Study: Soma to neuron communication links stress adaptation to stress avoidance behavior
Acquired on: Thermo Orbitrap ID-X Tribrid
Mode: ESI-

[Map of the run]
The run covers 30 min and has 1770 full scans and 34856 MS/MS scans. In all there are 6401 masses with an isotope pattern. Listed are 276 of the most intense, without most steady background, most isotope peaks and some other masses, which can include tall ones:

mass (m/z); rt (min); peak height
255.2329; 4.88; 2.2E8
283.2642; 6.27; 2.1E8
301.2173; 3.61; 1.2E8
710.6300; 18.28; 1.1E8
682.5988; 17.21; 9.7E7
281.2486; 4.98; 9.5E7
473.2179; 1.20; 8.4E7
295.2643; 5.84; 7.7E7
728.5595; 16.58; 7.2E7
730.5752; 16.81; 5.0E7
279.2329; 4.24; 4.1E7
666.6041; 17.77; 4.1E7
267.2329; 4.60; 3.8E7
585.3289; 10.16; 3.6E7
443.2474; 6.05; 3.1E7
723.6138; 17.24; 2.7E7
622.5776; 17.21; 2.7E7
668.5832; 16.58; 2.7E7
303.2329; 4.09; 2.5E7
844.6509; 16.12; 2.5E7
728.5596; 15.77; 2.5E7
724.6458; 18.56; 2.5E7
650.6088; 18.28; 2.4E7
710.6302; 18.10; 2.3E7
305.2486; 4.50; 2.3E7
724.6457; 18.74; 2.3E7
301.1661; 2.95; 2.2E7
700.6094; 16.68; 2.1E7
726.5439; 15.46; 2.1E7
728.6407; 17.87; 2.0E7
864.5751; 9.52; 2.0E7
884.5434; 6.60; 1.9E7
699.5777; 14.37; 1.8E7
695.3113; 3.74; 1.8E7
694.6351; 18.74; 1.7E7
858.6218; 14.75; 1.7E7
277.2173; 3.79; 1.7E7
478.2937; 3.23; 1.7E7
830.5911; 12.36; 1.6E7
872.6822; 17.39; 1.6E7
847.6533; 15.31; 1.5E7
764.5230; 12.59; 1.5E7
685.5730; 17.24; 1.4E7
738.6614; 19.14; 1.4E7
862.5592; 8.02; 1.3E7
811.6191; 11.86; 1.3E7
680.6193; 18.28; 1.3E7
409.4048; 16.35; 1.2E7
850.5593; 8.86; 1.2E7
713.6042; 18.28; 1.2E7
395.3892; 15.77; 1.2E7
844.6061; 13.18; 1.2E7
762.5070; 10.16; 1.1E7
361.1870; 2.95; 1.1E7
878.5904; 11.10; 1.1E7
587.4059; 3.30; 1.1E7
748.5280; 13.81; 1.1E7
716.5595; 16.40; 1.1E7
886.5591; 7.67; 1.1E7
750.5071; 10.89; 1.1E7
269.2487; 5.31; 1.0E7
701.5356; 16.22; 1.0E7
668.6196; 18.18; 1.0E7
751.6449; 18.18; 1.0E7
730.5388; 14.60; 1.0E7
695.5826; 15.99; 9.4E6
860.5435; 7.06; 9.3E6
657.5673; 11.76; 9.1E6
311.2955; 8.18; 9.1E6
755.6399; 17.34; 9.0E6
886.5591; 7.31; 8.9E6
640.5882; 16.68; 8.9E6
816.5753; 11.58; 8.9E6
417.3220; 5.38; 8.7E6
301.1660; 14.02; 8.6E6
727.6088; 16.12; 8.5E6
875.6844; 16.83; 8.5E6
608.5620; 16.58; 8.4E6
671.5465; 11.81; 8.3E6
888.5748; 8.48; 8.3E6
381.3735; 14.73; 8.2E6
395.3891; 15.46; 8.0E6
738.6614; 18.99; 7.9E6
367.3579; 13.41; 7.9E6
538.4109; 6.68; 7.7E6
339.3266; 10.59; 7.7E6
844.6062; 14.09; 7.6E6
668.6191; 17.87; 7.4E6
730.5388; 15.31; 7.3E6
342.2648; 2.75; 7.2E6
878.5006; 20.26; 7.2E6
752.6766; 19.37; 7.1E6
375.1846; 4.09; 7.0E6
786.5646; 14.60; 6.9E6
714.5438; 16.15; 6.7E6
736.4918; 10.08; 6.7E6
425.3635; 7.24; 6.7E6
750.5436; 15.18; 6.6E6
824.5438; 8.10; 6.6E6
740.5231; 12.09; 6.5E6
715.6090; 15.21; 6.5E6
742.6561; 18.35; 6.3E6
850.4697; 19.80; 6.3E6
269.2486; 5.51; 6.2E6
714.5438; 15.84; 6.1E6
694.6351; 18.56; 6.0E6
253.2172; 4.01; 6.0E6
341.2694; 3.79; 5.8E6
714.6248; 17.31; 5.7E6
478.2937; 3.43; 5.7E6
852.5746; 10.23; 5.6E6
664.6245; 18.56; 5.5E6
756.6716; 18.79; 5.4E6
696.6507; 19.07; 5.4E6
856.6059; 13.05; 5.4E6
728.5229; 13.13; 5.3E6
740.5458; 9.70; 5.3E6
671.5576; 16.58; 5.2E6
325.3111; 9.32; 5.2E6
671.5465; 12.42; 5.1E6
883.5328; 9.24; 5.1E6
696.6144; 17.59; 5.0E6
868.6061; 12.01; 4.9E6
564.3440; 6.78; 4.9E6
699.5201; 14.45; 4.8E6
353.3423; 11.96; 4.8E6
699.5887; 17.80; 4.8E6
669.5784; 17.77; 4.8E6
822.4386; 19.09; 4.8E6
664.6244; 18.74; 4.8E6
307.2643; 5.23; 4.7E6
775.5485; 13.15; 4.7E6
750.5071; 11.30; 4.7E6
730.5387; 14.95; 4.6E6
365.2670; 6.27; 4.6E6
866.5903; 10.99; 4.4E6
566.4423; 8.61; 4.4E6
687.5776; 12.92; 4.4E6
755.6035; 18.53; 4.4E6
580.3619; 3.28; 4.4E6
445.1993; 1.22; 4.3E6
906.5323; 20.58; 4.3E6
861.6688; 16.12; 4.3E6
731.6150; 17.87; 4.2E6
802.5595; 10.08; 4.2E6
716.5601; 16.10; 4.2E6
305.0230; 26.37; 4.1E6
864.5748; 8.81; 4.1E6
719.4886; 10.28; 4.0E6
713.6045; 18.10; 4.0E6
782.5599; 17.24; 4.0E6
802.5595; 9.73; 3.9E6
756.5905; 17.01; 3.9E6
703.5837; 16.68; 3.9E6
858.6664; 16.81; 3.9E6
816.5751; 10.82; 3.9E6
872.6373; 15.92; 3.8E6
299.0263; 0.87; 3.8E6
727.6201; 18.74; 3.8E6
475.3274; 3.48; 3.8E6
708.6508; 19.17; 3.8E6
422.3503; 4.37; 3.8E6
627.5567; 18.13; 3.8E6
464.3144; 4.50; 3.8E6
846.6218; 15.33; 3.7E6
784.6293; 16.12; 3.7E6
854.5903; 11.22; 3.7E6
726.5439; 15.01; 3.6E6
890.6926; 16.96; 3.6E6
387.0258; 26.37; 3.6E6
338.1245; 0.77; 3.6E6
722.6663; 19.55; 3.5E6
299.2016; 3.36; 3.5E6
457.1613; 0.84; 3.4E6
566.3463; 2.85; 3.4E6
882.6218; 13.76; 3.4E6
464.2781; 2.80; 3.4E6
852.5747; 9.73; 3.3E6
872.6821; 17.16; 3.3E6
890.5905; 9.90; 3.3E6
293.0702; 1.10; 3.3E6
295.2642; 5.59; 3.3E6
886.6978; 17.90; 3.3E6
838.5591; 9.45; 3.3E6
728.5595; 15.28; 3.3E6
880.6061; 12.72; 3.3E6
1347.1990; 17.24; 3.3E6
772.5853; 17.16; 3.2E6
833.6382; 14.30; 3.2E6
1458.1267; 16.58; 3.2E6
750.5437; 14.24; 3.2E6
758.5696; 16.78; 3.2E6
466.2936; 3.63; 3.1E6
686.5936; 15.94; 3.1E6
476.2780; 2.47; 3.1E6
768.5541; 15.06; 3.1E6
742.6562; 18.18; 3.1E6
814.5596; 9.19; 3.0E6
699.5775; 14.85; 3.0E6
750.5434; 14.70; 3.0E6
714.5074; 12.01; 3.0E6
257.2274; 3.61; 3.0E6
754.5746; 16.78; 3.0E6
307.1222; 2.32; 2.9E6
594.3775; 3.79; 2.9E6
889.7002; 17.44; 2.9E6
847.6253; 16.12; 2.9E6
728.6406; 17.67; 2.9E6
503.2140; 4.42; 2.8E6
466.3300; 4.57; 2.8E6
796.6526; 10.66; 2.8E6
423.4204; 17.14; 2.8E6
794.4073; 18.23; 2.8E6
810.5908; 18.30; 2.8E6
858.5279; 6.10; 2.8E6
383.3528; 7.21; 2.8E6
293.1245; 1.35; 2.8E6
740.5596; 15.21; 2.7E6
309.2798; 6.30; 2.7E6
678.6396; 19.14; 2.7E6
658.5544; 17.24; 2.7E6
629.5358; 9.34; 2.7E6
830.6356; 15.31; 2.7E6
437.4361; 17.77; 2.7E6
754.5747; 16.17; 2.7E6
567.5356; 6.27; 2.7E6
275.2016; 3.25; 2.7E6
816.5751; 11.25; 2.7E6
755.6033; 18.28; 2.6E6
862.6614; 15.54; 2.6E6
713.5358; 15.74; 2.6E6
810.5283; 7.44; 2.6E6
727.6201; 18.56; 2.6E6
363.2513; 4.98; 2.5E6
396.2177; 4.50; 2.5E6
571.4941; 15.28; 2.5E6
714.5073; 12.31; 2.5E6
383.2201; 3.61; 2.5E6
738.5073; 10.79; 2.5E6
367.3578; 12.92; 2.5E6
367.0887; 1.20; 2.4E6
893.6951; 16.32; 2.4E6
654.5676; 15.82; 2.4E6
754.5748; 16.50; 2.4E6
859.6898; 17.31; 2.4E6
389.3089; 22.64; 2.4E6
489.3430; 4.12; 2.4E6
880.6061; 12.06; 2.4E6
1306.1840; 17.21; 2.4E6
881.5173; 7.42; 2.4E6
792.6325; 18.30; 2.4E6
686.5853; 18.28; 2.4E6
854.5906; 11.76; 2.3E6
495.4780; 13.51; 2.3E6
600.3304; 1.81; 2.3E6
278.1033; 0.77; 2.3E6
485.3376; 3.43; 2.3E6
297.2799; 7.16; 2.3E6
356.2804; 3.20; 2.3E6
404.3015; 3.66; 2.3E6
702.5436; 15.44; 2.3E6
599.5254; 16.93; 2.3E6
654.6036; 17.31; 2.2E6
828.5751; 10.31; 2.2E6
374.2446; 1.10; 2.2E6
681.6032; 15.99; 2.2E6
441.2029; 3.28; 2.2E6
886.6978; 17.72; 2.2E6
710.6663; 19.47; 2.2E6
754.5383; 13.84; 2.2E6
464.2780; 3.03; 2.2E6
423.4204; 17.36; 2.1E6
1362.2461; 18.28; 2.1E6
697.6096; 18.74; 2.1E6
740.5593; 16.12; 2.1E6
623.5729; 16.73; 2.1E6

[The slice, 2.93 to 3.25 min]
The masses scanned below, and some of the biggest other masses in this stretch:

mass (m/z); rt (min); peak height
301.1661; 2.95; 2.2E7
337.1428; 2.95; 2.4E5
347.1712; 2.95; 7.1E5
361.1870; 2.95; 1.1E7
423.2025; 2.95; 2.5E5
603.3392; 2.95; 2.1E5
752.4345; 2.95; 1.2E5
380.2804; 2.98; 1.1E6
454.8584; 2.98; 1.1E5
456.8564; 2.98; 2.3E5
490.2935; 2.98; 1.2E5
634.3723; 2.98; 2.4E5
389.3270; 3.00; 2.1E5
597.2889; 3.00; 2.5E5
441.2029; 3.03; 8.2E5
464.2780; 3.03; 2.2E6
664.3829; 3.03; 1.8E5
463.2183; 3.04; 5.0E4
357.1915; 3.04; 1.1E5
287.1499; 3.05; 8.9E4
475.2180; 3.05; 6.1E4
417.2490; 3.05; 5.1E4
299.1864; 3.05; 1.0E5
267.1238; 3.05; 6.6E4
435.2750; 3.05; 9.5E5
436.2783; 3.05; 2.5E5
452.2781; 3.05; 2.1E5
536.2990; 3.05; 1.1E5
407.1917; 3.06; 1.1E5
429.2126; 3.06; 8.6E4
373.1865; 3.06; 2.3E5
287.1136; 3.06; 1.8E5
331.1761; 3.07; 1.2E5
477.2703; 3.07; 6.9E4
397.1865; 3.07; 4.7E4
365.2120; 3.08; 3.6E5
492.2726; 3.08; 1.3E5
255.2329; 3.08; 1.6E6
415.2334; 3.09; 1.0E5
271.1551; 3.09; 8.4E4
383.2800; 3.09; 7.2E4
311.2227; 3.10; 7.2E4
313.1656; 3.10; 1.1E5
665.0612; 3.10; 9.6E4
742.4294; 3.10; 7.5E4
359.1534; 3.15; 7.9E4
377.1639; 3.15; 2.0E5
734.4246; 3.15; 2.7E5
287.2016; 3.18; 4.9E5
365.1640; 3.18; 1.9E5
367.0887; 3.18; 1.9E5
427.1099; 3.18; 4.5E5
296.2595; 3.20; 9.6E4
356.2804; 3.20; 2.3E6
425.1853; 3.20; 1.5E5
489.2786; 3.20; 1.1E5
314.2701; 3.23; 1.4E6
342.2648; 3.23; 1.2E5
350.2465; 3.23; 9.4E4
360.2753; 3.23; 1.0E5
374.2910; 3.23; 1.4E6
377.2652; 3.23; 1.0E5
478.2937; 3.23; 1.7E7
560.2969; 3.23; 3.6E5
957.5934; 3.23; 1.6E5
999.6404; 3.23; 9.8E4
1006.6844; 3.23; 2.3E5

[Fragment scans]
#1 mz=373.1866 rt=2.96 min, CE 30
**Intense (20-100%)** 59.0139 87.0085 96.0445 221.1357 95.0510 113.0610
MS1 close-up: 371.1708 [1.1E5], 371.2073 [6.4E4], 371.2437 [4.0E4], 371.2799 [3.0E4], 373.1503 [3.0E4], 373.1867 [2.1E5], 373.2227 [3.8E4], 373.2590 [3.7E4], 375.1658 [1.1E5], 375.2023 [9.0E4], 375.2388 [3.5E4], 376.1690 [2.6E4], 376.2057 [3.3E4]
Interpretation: Assigned ions: 113.0610 C6H9O2-, 95.0510 C6H7O-, 87.0085 C3H3O3-, 59.0139 C2H3O2-. Ion formula probably C18H29O8-. Estimated probability 0.51.

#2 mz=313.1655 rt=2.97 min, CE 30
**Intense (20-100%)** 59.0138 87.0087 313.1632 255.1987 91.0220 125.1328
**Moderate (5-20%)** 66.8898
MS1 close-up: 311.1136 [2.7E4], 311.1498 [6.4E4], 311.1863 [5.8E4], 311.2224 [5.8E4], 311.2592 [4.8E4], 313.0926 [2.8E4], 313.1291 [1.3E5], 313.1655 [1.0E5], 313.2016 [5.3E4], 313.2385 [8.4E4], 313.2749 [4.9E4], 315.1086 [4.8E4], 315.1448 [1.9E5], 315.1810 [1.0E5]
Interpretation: Ion formula probably C16H25O6-. This scan alone may not settle the call. Estimated probability 0.72. The spectrum may be mixed.

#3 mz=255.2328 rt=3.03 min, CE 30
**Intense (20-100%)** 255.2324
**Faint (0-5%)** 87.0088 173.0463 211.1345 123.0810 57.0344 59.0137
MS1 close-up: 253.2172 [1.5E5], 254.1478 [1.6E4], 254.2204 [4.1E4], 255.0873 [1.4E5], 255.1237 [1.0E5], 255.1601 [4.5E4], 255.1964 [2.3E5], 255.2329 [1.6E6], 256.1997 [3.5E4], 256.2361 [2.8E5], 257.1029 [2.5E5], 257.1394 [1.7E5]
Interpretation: Assigned ions: 123.0810 C8H11O-, 57.0344 C3H5O-. Likely formula C16H32O2 ([M-H]-, ion C16H31O2-).

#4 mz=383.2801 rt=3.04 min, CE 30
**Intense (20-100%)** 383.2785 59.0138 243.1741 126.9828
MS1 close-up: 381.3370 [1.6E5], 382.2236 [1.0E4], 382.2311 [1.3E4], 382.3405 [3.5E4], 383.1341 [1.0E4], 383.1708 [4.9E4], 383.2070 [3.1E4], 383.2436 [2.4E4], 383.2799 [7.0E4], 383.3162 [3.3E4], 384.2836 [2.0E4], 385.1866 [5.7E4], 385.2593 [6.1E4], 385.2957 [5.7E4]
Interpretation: Ion formula probably C22H39O5-. The spectrum may be mixed.

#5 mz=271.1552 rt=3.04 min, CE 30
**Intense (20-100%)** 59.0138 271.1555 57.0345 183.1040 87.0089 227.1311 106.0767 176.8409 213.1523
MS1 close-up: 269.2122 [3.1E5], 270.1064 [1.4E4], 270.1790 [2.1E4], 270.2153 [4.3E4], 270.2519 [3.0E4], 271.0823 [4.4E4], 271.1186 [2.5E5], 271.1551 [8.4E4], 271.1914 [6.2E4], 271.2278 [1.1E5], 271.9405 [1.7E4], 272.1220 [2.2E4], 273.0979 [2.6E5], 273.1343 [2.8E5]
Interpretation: Ion formula probably C14H23O5-. This scan alone may not settle the call. Estimated probability 0.84. The spectrum may be mixed.

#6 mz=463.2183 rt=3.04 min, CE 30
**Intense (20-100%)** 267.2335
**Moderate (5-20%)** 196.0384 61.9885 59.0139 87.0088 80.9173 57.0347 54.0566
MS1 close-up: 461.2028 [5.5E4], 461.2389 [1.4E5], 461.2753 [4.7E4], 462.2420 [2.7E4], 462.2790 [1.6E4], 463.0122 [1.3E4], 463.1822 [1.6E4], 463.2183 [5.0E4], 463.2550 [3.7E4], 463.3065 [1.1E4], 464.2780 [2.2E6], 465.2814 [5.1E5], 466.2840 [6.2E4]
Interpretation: Ion formula probably C21H35O11-. This ion alone may not settle the call. Estimated probability 0.71. The spectrum may be mixed.

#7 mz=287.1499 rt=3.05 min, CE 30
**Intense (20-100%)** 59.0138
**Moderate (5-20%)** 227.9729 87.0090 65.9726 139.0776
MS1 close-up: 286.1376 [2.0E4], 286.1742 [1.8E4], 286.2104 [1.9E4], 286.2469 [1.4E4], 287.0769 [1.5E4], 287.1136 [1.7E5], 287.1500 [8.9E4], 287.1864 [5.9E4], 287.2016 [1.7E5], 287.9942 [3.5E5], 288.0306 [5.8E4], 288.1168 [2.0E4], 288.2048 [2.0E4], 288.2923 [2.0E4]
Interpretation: Fragment formulas: 87.0090 C3H3O3-, 59.0138 C2H3O2-. Ion formula probably C14H23O6-. Estimated probability 0.62. The spectrum may be mixed.

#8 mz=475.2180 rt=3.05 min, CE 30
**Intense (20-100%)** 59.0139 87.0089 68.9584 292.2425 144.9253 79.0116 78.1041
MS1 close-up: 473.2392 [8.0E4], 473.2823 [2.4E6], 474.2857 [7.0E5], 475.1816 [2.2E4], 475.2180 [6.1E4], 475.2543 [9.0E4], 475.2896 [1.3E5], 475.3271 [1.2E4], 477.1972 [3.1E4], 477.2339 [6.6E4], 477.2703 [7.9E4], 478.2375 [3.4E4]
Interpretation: Composition C22H35O11-; not identified further. This ion alone may not settle the call. The spectrum may be mixed.

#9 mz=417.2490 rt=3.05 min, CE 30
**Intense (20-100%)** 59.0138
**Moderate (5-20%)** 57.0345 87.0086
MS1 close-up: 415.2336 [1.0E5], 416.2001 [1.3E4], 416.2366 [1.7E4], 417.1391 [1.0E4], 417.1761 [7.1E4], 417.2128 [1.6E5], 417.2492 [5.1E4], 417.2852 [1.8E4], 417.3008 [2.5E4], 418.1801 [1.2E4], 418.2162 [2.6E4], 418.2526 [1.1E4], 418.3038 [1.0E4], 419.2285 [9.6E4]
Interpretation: Assigned ions: 87.0086 C3H3O3-, 59.0138 C2H3O2-, 57.0345 C3H5O-. Composition C21H37O8-; not identified further. Estimated probability 0.96.

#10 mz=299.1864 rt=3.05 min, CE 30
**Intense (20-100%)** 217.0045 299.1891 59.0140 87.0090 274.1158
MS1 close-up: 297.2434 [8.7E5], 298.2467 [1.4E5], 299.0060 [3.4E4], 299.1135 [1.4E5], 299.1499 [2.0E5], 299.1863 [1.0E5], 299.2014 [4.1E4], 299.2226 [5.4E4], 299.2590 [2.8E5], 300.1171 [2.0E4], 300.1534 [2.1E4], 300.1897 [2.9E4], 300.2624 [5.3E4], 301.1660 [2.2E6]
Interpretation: Ion formula probably C16H27O5-. This scan alone may not settle the call. The spectrum may be mixed.

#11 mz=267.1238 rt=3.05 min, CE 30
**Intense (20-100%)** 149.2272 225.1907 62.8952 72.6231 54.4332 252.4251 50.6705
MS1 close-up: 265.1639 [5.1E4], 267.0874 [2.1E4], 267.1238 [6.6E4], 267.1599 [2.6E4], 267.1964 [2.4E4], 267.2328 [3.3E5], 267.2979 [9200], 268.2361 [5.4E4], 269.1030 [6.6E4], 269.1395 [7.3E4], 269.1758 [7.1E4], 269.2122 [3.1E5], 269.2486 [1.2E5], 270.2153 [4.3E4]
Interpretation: Ion formula probably C14H19O5-. This ion alone may not settle the call. The spectrum may be mixed.

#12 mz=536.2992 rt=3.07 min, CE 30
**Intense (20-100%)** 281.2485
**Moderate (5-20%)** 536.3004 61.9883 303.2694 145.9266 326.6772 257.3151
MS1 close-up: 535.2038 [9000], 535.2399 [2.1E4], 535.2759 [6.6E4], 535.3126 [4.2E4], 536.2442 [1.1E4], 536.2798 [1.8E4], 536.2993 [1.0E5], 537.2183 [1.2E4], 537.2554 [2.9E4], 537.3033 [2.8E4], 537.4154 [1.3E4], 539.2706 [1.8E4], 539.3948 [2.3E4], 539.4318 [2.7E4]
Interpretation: Ion formula probably C25H47NO9P-. Estimated probability 0.55.

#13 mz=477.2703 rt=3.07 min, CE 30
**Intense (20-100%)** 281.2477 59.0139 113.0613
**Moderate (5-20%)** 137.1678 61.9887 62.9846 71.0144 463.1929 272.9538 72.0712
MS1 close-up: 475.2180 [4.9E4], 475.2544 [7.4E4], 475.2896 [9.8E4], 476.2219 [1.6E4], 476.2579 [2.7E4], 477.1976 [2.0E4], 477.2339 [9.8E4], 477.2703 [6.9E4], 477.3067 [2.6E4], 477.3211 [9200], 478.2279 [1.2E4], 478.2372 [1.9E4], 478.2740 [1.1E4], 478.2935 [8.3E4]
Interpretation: Ion formula probably C23H41O10-. This scan alone may not settle the call. Estimated probability 0.79. The spectrum may be mixed.

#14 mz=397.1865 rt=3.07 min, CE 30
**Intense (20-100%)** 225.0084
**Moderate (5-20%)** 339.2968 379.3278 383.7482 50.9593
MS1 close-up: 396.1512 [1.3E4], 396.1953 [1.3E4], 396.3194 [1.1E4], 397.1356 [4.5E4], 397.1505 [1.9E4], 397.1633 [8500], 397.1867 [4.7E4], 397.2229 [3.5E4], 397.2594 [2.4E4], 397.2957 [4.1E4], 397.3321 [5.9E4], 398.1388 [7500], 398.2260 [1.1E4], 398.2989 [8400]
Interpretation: Ion formula probably C20H29O8-. This ion alone may not settle the call. Some main peaks are unassigned, so the spectrum may be mixed. The spectrum may be mixed.

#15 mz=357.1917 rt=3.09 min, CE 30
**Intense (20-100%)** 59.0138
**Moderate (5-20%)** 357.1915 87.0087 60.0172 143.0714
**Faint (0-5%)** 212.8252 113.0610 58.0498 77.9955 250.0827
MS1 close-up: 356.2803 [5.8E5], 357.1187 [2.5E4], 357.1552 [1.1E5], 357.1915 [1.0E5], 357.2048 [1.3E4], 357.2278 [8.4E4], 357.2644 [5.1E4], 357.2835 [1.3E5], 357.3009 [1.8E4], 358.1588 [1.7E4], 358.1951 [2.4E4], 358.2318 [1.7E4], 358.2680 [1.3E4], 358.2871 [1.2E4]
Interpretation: Assigned product ions: 87.0087 C3H3O3-, 59.0138 C2H3O2-. Composition C18H29O7-; not identified further. Estimated probability 0.99.

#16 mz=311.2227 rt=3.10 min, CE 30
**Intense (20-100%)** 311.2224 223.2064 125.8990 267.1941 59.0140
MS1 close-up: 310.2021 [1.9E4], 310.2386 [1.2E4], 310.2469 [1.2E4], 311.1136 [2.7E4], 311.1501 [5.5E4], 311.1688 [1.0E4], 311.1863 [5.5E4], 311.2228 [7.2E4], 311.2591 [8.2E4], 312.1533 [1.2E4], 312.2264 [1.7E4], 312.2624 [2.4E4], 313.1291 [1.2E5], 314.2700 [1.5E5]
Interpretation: Fragment formulas: 223.2064 C15H27O-, 59.0140 C2H3O2-. Composition C18H31O4-; not identified further. Estimated probability 0.97.

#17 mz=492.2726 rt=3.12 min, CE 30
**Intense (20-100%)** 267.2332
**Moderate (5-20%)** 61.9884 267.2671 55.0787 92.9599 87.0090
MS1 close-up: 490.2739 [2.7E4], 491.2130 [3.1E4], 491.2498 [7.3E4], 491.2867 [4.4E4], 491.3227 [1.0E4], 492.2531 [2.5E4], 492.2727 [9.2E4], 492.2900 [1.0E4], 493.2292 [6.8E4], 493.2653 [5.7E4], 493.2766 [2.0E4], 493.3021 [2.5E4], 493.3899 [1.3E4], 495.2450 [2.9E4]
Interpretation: Ranked ion formulas (unconfirmed): C23H43NO8P- 0.81. Under C23H43NO8P-: assigned product ions: 267.2332 C17H31O2-, 87.0090 C3H3O3-.

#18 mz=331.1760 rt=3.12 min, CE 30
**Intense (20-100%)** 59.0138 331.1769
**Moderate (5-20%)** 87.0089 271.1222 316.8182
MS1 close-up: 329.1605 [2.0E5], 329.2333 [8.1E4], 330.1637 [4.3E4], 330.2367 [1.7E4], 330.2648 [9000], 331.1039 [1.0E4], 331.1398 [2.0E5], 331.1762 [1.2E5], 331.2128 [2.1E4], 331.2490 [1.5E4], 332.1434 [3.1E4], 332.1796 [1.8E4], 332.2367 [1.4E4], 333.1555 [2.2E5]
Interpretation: Fragment formulas: 87.0089 C3H3O3-, 59.0138 C2H3O2-. Composition C16H27O7-; not identified further. Estimated probability 0.98.

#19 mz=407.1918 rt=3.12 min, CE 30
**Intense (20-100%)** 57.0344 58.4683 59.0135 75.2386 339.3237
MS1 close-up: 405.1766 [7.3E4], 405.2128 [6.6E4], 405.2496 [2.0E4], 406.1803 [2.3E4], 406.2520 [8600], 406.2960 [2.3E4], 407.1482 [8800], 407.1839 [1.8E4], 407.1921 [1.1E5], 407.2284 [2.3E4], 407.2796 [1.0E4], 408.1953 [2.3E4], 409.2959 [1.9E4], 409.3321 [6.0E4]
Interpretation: Assigned ions: 59.0135 C2H3O2-, 57.0344 C3H5O-. Composition C18H31O10-; not identified further. Some main peaks are unassigned, so the spectrum may be mixed.

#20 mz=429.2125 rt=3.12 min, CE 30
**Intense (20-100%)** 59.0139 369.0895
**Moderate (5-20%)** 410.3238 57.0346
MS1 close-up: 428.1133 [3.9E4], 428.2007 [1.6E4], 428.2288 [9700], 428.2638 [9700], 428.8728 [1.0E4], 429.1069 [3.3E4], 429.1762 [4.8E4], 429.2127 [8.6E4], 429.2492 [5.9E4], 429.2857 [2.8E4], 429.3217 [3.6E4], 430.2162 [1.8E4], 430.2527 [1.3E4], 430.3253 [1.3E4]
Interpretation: Assigned product ions: 59.0139 C2H3O2-, 57.0346 C3H5O-. Ion formula probably C21H33O9-. Estimated probability 0.85. The spectrum may be mixed.

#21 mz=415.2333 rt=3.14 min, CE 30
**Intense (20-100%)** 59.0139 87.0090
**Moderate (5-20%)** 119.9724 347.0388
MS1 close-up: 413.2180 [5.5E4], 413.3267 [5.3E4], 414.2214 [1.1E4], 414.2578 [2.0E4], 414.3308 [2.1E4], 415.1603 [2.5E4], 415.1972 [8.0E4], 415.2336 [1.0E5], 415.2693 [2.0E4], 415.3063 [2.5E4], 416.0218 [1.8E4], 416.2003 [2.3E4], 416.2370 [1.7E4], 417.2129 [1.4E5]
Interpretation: Fragments: 87.0090 C3H3O3-, 59.0139 C2H3O2-. Composition C21H35O8-; not identified further. Estimated probability 0.91.

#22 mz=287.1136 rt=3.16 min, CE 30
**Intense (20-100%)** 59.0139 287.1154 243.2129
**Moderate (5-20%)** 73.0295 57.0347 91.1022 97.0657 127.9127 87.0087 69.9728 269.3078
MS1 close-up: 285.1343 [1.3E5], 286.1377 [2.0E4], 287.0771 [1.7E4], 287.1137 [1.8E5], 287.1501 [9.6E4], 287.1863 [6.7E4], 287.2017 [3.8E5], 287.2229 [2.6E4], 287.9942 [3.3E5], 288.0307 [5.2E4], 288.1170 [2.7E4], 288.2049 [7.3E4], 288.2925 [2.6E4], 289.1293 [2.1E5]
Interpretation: Peaks explained: 73.0295 C3H5O2-, 59.0139 C2H3O2-. Ion formula probably C13H19O7-. Estimated probability 0.76. The spectrum may be mixed.

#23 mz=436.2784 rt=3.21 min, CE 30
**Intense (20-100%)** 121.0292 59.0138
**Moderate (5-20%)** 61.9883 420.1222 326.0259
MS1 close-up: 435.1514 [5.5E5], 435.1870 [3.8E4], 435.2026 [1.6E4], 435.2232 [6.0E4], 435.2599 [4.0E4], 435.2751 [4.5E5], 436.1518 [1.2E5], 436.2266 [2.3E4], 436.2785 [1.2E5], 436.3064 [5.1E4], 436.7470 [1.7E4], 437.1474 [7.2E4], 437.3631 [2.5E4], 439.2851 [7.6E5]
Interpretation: Composition C25H39O6-; not identified further. What was isolated is the M+1 isotope of that ion. Estimated probability 0.92. The spectrum may be mixed.

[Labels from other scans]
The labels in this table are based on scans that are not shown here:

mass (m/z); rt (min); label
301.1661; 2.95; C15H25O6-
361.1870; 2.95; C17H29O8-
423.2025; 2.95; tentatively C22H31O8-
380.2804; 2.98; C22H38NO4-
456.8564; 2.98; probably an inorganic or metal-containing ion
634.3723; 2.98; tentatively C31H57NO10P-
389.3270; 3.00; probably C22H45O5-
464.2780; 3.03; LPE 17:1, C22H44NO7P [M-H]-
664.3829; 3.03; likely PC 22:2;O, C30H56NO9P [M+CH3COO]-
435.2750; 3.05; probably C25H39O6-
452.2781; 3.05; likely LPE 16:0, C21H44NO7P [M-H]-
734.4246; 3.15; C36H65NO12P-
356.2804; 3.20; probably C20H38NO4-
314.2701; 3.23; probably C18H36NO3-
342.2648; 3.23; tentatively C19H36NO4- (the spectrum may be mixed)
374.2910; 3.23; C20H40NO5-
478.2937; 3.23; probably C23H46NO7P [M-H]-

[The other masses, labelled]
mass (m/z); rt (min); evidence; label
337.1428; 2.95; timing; probably [M+Cl]- of the molecule that gives 301.1661 (C15H26O6)
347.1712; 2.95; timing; probably [M+HCOO]- of the molecule that gives 301.1661 (C15H26O6)
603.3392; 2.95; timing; probably [2M-H]- of the molecule that gives 301.1661 (C15H26O6)
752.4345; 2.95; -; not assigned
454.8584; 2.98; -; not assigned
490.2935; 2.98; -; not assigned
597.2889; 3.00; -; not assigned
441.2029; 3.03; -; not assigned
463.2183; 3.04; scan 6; tentatively C21H35O11- (the spectrum may be mixed)
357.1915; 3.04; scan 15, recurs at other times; C18H29O7- (perhaps background, or a peak's tail)
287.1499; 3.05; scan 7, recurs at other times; tentatively C14H23O6- (the spectrum may be mixed) (perhaps background, or a peak's tail)
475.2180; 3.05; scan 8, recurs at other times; probably C22H35O11- (the spectrum may be mixed) (perhaps background, or a peak's tail)
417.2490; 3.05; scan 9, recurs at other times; C21H37O8- (perhaps background, or a peak's tail)
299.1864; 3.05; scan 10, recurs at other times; tentatively C16H27O5- (the spectrum may be mixed) (perhaps background, or a peak's tail)
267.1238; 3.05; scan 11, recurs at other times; tentatively C14H19O5- (the spectrum may be mixed) (perhaps background, or a peak's tail)
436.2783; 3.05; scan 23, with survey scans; probably an isotope peak of 435.2750
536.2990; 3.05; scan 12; tentatively C25H47NO9P-
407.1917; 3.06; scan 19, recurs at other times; probably C18H31O10- (the spectrum may be mixed) (perhaps background, or a peak's tail)
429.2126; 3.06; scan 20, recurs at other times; tentatively C21H33O9- (the spectrum may be mixed) (perhaps background, or a peak's tail)
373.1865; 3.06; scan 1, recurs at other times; tentatively C18H29O8- (perhaps background, or a peak's tail)
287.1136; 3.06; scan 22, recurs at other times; tentatively C13H19O7- (the spectrum may be mixed) (perhaps background, or a peak's tail)
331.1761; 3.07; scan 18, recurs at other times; C16H27O7- (perhaps background, or a peak's tail)
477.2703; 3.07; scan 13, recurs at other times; tentatively C23H41O10- (the spectrum may be mixed) (perhaps background, or a peak's tail)
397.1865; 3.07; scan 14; tentatively C20H29O8- (the spectrum may be mixed)
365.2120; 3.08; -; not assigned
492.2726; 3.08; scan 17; not assigned
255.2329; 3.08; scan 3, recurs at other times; probably C16H32O2 [M-H]- (perhaps background, or a peak's tail)
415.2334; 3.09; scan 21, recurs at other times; C21H35O8- (perhaps background, or a peak's tail)
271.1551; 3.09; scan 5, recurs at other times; tentatively C14H23O5- (the spectrum may be mixed) (perhaps background, or a peak's tail)
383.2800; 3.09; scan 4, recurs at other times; tentatively C22H39O5- (the spectrum may be mixed) (perhaps background, or a peak's tail)
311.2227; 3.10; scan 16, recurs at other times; C18H31O4- (perhaps background, or a peak's tail)
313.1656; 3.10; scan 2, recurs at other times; tentatively C16H25O6- (the spectrum may be mixed) (perhaps background, or a peak's tail)
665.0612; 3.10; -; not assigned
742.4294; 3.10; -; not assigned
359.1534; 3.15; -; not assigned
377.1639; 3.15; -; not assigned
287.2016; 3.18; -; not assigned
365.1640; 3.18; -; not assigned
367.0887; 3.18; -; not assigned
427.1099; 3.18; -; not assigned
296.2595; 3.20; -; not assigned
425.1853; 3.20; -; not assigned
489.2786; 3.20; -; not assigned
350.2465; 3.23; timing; probably [M+Cl]- of the molecule that gives 314.2701 (C18H37NO3)
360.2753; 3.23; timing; probably [M+HCOO]- of the molecule that gives 314.2701 (C18H37NO3)
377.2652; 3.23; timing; probably [M+NO3]- of the molecule that gives 314.2701 (C18H37NO3)
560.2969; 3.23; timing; probably [M-H+CH3COONa]- of the molecule that gives 478.2937 (C23H46NO7P)
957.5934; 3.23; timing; probably [2M-H]- of the molecule that gives 478.2937 (C23H46NO7P)
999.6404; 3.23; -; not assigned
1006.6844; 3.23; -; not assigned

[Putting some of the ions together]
- At 2.95 min, 4 masses probably come from one molecule, C15H26O6: 301.1661 [M-H]-, 347.1712 [M+HCOO]-, 337.1428 [M+Cl]- and 603.3392 [2M-H]-.
- At 3.23 min, 3 masses probably come from one molecule, C23H46NO7P: 478.2937 [M-H]-, 560.2969 [M-H+CH3COONa]- and 957.5934 [2M-H]-.
- At 3.23 min, 4 masses probably come from one molecule, C18H37NO3: 314.2701 [M-H]-, 360.2753 [M+HCOO]-, 350.2465 [M+Cl]- and 377.2652 [M+NO3]-.